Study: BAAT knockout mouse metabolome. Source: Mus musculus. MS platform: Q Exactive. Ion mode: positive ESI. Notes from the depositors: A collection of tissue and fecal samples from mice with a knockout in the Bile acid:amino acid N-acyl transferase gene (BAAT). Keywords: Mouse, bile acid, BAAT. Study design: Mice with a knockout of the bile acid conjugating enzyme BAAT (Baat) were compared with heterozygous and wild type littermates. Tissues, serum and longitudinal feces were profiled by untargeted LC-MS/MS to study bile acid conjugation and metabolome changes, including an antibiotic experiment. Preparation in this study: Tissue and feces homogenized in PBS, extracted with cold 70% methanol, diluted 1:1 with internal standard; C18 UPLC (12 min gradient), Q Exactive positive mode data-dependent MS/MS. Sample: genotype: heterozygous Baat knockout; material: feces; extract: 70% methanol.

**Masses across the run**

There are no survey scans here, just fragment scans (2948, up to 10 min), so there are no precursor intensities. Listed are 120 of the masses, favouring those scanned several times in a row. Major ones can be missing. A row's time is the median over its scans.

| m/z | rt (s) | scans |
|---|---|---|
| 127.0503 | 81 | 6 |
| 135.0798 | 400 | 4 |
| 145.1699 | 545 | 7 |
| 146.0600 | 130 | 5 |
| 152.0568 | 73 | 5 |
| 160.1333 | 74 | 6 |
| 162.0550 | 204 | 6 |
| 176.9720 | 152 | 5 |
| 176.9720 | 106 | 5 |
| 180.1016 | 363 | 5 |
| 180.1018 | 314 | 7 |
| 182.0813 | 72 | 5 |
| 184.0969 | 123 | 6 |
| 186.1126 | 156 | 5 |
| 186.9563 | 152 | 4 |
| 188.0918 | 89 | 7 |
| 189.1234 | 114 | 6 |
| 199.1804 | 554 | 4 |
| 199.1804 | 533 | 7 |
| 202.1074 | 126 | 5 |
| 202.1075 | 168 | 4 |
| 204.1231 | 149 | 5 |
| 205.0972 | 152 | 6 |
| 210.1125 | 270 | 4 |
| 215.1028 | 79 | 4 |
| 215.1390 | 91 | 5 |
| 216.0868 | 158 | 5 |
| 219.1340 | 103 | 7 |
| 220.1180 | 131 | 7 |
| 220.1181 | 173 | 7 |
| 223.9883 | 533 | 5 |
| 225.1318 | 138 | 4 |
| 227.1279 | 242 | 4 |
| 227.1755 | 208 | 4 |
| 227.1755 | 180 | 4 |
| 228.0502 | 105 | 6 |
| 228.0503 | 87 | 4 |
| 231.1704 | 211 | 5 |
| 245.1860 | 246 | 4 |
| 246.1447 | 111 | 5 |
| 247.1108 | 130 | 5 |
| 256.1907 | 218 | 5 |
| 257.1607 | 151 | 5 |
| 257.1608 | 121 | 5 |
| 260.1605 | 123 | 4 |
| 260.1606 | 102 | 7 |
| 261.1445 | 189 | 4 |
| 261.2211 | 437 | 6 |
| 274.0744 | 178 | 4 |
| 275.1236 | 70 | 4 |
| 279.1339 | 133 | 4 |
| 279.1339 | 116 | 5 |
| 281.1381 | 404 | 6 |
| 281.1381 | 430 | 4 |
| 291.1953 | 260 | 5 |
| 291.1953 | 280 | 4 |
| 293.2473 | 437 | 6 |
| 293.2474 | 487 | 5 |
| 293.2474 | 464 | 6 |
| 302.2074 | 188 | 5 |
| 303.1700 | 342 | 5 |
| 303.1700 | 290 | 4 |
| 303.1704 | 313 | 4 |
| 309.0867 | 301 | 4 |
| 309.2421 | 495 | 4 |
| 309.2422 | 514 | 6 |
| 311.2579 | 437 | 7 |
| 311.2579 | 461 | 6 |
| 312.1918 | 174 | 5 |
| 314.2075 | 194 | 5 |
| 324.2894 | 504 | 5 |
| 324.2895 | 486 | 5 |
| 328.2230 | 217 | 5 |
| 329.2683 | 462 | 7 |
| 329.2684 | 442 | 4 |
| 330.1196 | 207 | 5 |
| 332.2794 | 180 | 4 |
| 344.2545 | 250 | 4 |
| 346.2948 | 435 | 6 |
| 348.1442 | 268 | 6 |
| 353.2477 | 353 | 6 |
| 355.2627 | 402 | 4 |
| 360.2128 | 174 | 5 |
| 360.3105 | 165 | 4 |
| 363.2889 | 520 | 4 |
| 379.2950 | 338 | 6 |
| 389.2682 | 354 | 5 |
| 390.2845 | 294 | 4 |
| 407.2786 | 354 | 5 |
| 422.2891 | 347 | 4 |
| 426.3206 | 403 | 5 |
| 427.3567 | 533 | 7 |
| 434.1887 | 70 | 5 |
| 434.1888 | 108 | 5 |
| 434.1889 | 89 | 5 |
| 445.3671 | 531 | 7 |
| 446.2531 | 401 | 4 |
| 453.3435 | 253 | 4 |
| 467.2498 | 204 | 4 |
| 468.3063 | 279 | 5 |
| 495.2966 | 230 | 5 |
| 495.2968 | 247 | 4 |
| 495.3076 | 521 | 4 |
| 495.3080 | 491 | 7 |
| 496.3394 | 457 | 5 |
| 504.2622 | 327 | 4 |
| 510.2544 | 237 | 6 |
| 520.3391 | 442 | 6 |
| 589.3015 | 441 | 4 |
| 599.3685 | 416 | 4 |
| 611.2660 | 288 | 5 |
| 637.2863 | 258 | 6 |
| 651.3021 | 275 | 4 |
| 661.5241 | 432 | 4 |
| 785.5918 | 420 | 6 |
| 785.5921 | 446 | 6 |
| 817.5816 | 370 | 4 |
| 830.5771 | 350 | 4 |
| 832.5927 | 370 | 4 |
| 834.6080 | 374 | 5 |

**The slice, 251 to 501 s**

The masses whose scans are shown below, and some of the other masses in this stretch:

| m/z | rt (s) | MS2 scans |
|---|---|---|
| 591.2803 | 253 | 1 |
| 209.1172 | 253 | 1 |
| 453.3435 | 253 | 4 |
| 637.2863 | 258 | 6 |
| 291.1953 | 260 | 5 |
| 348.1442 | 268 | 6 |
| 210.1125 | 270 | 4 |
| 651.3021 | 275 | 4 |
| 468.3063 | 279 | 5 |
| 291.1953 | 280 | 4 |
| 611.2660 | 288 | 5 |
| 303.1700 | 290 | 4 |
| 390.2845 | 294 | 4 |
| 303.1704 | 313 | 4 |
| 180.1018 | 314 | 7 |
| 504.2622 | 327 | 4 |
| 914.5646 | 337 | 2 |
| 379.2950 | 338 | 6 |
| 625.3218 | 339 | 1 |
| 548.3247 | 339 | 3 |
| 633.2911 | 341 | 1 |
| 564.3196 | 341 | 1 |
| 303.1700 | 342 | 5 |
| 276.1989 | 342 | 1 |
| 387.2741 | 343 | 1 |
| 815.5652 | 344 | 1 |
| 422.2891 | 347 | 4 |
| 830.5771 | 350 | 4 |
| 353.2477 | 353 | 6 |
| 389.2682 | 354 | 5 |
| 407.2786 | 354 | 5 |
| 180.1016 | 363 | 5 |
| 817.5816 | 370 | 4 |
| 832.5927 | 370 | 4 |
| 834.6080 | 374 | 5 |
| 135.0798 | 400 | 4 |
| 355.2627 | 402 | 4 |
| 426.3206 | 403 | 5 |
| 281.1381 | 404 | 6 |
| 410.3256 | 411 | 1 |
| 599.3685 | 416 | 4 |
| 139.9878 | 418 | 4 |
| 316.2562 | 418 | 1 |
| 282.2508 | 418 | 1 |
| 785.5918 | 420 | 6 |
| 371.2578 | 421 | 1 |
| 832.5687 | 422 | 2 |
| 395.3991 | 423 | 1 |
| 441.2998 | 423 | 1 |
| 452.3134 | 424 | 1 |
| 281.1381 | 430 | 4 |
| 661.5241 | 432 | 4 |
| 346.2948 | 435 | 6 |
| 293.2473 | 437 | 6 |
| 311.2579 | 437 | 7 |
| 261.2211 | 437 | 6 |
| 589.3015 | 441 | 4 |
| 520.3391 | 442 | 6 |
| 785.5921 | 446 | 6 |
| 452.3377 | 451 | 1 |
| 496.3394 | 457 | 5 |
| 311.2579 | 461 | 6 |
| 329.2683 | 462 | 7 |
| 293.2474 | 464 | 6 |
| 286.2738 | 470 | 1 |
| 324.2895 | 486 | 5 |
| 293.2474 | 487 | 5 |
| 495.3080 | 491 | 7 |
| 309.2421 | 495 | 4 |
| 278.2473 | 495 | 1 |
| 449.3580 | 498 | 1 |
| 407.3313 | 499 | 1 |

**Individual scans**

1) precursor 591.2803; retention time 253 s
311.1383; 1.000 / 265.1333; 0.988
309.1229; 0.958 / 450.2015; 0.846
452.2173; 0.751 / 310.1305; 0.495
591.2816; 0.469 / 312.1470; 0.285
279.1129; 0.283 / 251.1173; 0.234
Formula: undetermined. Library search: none.

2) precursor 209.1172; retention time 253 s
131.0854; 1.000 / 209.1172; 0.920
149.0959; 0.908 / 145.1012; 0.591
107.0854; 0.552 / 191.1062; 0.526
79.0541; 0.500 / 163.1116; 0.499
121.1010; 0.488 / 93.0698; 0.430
Losses from the precursor: H2O to 191.1062, CH2O2 to 163.1116, C2H4O2 to 149.0959, CH2O2 + H2O to 145.1012. Assigned product ions: 149.0959 C10H13O+, 145.1012 C11H13+, 131.0854 C10H11+, 107.0854 C8H11+. [M+H-H2O]+ of C12H18O4; a weak lead is 12-hydroxyjasmonic acid, O=C(O)CC1CCC(=O)C1CC=CCCO or something close to it. Confidence 0.64.
Ranked candidates for C12H18O4 [M+H-H2O]+:
  12-hydroxyjasmonic acid, O=C(O)CC1CCC(=O)C1CC=CCCO 23%
  4'-hydroxyjasmonic acid, CC(O)C=CCC1C(=O)CCC1CC(=O)O 6%
  none of these 71%

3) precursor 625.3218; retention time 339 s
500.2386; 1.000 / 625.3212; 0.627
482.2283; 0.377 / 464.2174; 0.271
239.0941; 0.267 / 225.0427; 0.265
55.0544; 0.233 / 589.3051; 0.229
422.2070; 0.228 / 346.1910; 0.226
Ion C33H45N4O8+, likely [M+H]+ of C33H44N4O8; structure open. Confidence 0.88. Class: Tetrapyrroles and derivatives. A better scan would help confirm this.

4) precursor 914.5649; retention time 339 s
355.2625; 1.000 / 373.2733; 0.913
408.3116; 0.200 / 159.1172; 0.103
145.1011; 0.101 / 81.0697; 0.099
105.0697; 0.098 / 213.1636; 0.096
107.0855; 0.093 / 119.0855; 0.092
Fragments with one fitting formula: 159.1172 C12H15+, 145.1011 C11H13+, 107.0855 C8H11+, 105.0697 C8H9+, 81.0697 C6H9+. Formula: undetermined. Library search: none.

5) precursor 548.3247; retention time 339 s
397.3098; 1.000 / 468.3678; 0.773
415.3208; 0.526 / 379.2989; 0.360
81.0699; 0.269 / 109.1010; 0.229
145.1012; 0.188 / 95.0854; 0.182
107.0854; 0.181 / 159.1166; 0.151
Losses from the precursor: SO3 to 468.3678. Peaks explained: 468.3678 C27H50NO5+, 109.1010 C8H13+, 81.0699 C6H9+. Ion formula C27H50NO8S+; adduct and structure open. Confidence 1.00. Class: Steroids and steroid derivatives.

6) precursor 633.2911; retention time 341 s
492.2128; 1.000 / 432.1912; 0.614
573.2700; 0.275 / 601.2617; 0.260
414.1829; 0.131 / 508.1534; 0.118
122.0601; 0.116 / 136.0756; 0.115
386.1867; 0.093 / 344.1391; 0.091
Losses from the precursor: C2H4O2 to 573.2700. Fragment formulas: 573.2700 C32H37N4O6+, 492.2128 C27H30N3O6+, 432.1912 C25H26N3O4+, 386.1867 C24H24N3O2+, 136.0756 C8H10NO+, 122.0601 C7H8NO+. Ion C34H41N4O8+, likely [M+H]+ of C34H40N4O8; structure open. Confidence 0.77. Class: Tetrapyrroles and derivatives.
Ranked candidates for C34H40N4O8 [M+H]+:
  C=CC1=C(C)C(CC2=NC(=C3c4[nH]c(CC5NC(=O)C(C)=C5CCO)c(C)c4C(=O)C3C(=O)OC)C(CCC(=O)O)C2C)NC1=O (in silico) 15%
  COC(=O)C1C(=O)c2c([nH]c(Cc3[nH]c(C=O)c(C)c3CCO)c2C)C1=C1N=C(CC2NC(=O)C(C)=C2C)C(C)C1CCC(=O)O (in silico) 3%
  none of these 82%

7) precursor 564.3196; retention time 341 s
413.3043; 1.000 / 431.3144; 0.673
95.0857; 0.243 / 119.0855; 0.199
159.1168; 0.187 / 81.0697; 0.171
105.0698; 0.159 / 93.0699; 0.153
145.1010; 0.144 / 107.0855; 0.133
Peaks explained: 159.1168 C12H15+, 119.0855 C9H11+, 95.0857 C7H11+, 81.0697 C6H9+. Ion C27H50NO9S+, likely [M+NH4]+ of C27H46O9S; structure open. Confidence 0.97.

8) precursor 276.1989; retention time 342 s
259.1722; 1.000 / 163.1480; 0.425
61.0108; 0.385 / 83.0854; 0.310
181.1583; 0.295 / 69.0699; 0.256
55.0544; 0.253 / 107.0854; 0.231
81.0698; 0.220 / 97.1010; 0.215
Losses from the precursor: NH3 to 259.1722. Tentative composition C14H30NO2S+. A better scan would help confirm this. Confidence 0.74.
Ranked candidates for C14H26O2S [M+NH4]+:
  CCCCCCCCCC1CC(=O)OCCS1 (in silico) 10%
  none of these 90%

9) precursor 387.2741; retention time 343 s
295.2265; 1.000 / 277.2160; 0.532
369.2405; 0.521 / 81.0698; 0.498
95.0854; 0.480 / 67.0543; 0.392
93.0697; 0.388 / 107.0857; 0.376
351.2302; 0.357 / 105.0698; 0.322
Ion C21H39O6+, likely [M+H]+ of C21H38O6; structure open. Confidence 0.87.

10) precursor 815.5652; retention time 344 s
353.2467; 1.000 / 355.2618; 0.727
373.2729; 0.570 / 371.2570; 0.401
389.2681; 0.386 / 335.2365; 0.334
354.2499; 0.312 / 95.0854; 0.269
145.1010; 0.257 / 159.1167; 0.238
Fragments with one fitting formula: 159.1167 C12H15+, 145.1010 C11H13+, 95.0854 C7H11+. Formula: undetermined. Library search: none.

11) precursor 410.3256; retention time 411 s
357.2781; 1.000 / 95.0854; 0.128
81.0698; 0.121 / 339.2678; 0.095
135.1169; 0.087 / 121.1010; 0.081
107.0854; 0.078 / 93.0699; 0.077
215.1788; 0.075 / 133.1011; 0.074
Assigned product ions: 357.2781 C24H37O2+, 95.0854 C7H11+. C24H40O4, seen as [M+NH4]+. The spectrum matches ChenoDeoxyCholic acid, CC(CCC(=O)O)C1CCC2C3C(O)CC4CC(O)CCC4(C)C3CCC12C (MSI level 2). Ambiguous: Deoxycholic acid (CC(CCC(=O)O)C1CCC2C3CCC4CC(O)CCC4(C)C3CC(O)C12C) fits too.

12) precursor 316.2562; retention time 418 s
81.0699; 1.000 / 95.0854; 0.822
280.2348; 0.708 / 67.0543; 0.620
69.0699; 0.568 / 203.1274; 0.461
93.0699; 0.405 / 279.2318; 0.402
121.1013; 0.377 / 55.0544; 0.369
Losses from the precursor: 2 H2O to 280.2348. [M+H]+ of C18H34O4, probably Dibutyl sebacate, CCCCOC(=O)CCCCCCCCC(=O)OCCCC. Confidence 0.79. Class: Fatty Acyls. The selected precursor is its M+1 isotope peak.

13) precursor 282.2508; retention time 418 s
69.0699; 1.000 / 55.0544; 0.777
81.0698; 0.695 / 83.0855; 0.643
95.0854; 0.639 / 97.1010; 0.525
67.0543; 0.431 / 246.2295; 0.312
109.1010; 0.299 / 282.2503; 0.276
Losses from the precursor: 2 H2O to 246.2295. Ion formula C18H33O2+; adduct and structure open. The selected precursor is its M+1 isotope peak. Confidence 0.98.

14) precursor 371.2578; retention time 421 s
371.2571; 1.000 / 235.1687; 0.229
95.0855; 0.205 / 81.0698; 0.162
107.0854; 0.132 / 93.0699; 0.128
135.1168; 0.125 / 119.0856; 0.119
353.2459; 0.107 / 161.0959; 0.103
Assigned ions: 235.1687 C15H23O2+, 107.0854 C8H11+, 95.0855 C7H11+, 81.0698 C6H9+. [M+H]+ of C24H34O3; best candidate, uncertain: 3-oxochola-4,6-dien-24-oate, CC(CCC(=O)O)C1CCC2C3C=CC4=CC(=O)CCC4(C)C3CCC12C. Confidence 0.52.
Ranked candidates for C24H34O3 [M+H]+:
  3-oxochola-4,6-dien-24-oate, CC(CCC(=O)O)C1CCC2C3C=CC4=CC(=O)CCC4(C)C3CCC12C 52%
  CC(CC(=O)O)C1CCC2C3C=CC4=CC(=O)CC(C)C4(C)C3CCC12C 10%
  CC1CC2C3CCC4=CC(=O)CCC4(C)C3=CCC2(C)C1C(=O)CCCO 8%
  C=CCC1CC2=CC(=O)CCC2(C)C2CCC3(C)C(CC(=O)O)CCC3C12 6%
  none of these 24%

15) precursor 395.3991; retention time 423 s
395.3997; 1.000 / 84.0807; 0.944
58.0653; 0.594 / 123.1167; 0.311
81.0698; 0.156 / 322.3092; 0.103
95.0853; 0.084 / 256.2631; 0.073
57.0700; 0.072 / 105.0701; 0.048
Assigned product ions: 123.1167 C9H15+, 84.0807 C5H10N+, 81.0698 C6H9+, 58.0653 C3H8N+. Likely N-(2,2,6,6-tetramethylpiperidin-4-yl)hexadecanamide, CCCCCCCCCCCCCCCC(=O)NC1CC(C)(C)NC(C)(C)C1 or a close isomer (C25H50N2O, [M+H]+). Confidence 0.71. Class: Fatty Acyls.

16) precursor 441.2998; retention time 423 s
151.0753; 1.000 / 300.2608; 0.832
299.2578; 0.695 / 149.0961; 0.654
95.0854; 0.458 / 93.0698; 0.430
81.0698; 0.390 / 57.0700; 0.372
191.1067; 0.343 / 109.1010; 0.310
Fragments: 299.2578 C18H35O3+, 151.0753 C9H11O2+, 149.0961 C10H13O+, 95.0854 C7H11+, 93.0698 C7H9+, 81.0698 C6H9+. Tentative composition C28H41O4+. Confidence 0.78.

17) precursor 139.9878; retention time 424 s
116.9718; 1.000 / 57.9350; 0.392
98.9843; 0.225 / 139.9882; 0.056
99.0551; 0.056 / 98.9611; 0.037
Reads as inorganic or metal-containing ion. Confidence 0.80.

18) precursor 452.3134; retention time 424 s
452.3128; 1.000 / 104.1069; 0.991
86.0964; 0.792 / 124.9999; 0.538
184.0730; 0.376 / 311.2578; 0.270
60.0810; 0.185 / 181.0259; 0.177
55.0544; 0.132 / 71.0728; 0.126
Assigned product ions: 184.0730 C5H15NO4P+, 124.9999 C2H6O4P+, 104.1069 C5H14NO+, 86.0964 C5H12N+. Ion C22H47NO6P+, likely [M+H]+ of C22H46NO6P; structure open. Confidence 0.97. Class: Glycerophospholipids.

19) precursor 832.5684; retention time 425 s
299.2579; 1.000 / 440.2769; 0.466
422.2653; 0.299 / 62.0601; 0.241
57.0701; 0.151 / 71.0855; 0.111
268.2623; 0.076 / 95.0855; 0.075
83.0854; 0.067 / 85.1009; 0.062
Fragments with one fitting formula: 95.0855 C7H11+, 83.0854 C6H11+, 71.0855 C5H11+, 62.0601 C2H8NO+, 57.0701 C4H9+. Formula: undetermined. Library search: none.

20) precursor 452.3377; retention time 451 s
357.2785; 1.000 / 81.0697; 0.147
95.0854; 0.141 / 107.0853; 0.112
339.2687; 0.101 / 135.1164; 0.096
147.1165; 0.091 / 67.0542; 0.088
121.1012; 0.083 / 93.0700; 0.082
Peaks explained: 357.2785 C24H37O2+, 95.0854 C7H11+, 81.0697 C6H9+. Ion C26H46NO5+, likely [M+NH4]+ of C26H42O5; structure open. Confidence 0.95. Class: Steroids and steroid derivatives.
Ranked candidates for C26H42O5 [M+NH4]+:
  CC(=O)OC1CC2C(CCC3CC(O)CCC32C)C2CCC(C(C)CCC(=O)O)C12C 15%
  CC(=O)OC1CC2CC(O)CCC2(C)C2CCC3(C)C(C(C)CCC(=O)O)CCC3C12 14%
  CC(=O)OC1CCC2(C)C(C1)CC(O)C1C2CCC2(C)C(C(C)CCC(=O)O)CCC12 5%
  CC(=O)OC1CCC2(C)C(CCC3C2CC(O)C2(C)C(C(C)CCC(=O)O)CCC32)C1 5%
  CC(=O)OC1CCC2(C)C3CCC4(C)C(C(C)CCC(=O)O)CCC4C3CCC2(O)C1 4%
  none of these 57%

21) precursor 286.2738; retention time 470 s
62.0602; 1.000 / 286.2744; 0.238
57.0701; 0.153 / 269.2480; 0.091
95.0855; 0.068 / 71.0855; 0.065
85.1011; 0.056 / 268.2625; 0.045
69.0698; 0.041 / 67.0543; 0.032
Fragment formulas: 269.2480 C17H33O2+, 95.0855 C7H11+, 62.0602 C2H8NO+, 57.0701 C4H9+. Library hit: Pentadecanoyl Ethanolamide; C17H35NO2; [M+H]+; CCCCCCCCCCCCCCC(=O)NCCO. Chain, branch and double-bond positions are not determined. Compound class: Organic nitrogen compounds > Organonitrogen compounds.

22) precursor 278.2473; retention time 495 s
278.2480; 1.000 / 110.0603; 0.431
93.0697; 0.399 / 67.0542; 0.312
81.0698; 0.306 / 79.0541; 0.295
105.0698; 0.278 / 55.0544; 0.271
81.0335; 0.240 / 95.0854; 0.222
Fragments: 110.0603 C6H8NO+, 93.0697 C7H9+, 67.0542 C5H7+. Tentative composition C18H32NO+. Confidence 0.78.

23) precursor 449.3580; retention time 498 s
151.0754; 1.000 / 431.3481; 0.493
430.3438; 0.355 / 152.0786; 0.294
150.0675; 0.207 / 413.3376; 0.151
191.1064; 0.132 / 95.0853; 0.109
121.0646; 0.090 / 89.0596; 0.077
Losses from the precursor: H2O to 431.3481, 2 H2O to 413.3376. Fragments with one fitting formula: 121.0646 C8H9O+, 95.0853 C7H11+, 89.0596 C4H9O2+. Formula: undetermined. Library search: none.

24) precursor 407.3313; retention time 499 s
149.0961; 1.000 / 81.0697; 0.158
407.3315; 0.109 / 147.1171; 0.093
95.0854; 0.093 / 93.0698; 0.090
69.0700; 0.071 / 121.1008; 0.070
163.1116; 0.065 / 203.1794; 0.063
Candidate ion formulas, none certain: C29H43O+, score 0.71. Assuming C29H43O+: assigned ions: 149.0961 C10H13O+, 81.0697 C6H9+. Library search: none.

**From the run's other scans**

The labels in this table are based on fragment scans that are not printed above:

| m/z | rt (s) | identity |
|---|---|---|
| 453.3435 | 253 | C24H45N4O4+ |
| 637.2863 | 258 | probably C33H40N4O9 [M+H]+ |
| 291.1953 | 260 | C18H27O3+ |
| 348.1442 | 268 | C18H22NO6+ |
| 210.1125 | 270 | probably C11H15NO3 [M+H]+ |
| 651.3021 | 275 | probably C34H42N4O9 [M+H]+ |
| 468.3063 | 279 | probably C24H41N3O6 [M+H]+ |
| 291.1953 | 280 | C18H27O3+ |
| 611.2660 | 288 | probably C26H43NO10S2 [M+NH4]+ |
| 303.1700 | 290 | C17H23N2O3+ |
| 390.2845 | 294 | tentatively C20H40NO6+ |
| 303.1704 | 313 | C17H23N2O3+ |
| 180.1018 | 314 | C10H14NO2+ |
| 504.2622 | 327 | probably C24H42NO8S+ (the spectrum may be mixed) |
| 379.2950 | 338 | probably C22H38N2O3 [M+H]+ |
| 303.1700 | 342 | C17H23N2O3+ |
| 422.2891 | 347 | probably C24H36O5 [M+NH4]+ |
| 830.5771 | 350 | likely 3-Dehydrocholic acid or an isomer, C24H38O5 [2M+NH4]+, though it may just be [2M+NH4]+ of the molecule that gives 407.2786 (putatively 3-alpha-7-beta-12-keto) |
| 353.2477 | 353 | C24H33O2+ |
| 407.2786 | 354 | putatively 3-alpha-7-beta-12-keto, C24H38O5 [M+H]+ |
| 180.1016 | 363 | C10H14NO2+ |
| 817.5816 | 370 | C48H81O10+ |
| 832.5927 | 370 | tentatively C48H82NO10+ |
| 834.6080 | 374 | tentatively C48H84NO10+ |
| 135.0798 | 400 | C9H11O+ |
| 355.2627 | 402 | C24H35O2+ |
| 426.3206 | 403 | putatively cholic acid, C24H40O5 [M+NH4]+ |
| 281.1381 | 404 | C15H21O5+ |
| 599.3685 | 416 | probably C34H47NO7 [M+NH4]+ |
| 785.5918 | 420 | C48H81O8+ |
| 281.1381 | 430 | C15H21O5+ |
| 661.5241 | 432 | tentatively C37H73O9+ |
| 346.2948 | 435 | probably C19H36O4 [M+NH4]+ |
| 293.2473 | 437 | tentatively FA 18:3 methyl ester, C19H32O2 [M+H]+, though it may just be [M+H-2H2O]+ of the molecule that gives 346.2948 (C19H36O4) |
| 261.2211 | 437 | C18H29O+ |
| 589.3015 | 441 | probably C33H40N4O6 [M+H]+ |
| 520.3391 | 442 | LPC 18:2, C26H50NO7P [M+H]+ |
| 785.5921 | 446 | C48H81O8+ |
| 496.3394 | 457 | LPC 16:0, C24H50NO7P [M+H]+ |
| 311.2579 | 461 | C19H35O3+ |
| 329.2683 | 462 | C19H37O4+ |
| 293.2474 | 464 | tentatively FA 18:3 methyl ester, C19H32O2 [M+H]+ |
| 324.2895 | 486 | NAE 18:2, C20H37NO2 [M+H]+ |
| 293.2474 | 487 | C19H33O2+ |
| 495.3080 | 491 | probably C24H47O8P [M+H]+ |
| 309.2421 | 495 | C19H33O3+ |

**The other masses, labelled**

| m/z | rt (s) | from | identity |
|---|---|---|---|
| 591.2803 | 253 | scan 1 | unknown |
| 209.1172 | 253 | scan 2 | tentatively 12-hydroxyjasmonic acid or an isomer, C12H18O4 [M+H-H2O]+ |
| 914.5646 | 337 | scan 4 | unknown |
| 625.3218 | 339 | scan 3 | probably C33H44N4O8 [M+H]+ |
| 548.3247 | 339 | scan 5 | C27H50NO8S+ |
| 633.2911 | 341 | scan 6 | probably C34H40N4O8 [M+H]+ |
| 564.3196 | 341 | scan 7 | probably C27H46O9S [M+NH4]+ |
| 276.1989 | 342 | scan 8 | tentatively C14H30NO2S+ |
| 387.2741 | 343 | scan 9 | probably C21H38O6 [M+H]+ |
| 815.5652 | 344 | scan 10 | unknown |
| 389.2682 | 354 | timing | probably [M+H-H2O]+ of the molecule that gives 407.2786 (putatively 3-alpha-7-beta-12-keto) |
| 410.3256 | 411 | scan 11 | putatively ChenoDeoxyCholic acid or an isomer, C24H40O4 [M+NH4]+ |
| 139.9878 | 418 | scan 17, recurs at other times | probably an inorganic or metal-containing ion (perhaps background, or a peak's tail) |
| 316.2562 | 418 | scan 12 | perhaps an isotope peak of C18H35O4+ |
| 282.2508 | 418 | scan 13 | perhaps an isotope peak of C18H33O2+ |
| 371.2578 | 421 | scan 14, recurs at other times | tentatively 3-oxochola-4,6-dien-24-oate, C24H34O3 [M+H]+ (perhaps background, or a peak's tail) |
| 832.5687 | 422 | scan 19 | unknown |
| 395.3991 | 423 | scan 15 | likely N-(2,2,6,6-tetramethylpiperidin-4-yl)hexadecanamide or an isomer, C25H50N2O [M+H]+, usually a lab contaminant |
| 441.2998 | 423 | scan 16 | tentatively C28H41O4+ |
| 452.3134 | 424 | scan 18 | probably C22H46NO6P [M+H]+ |
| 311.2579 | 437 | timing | probably [M+H-H2O]+ of the molecule that gives 346.2948 (C19H36O4) |
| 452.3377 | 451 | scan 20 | probably C26H42O5 [M+NH4]+ |
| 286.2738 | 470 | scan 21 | putatively Pentadecanoyl Ethanolamide or an isomer, C17H35NO2 [M+H]+ |
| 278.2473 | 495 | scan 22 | tentatively C18H32NO+ |
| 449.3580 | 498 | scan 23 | unknown |
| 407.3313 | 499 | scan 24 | unknown |

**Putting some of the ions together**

- At 354 s, 2 masses probably come from one molecule, putatively 3-alpha-7-beta-12-keto (C24H38O5): 407.2786 [M+H]+ and 389.2682 [M+H-H2O]+.
- At 435 s, 2 masses probably come from one molecule, C19H36O4: 346.2948 [M+NH4]+ and 311.2579 [M+H-H2O]+.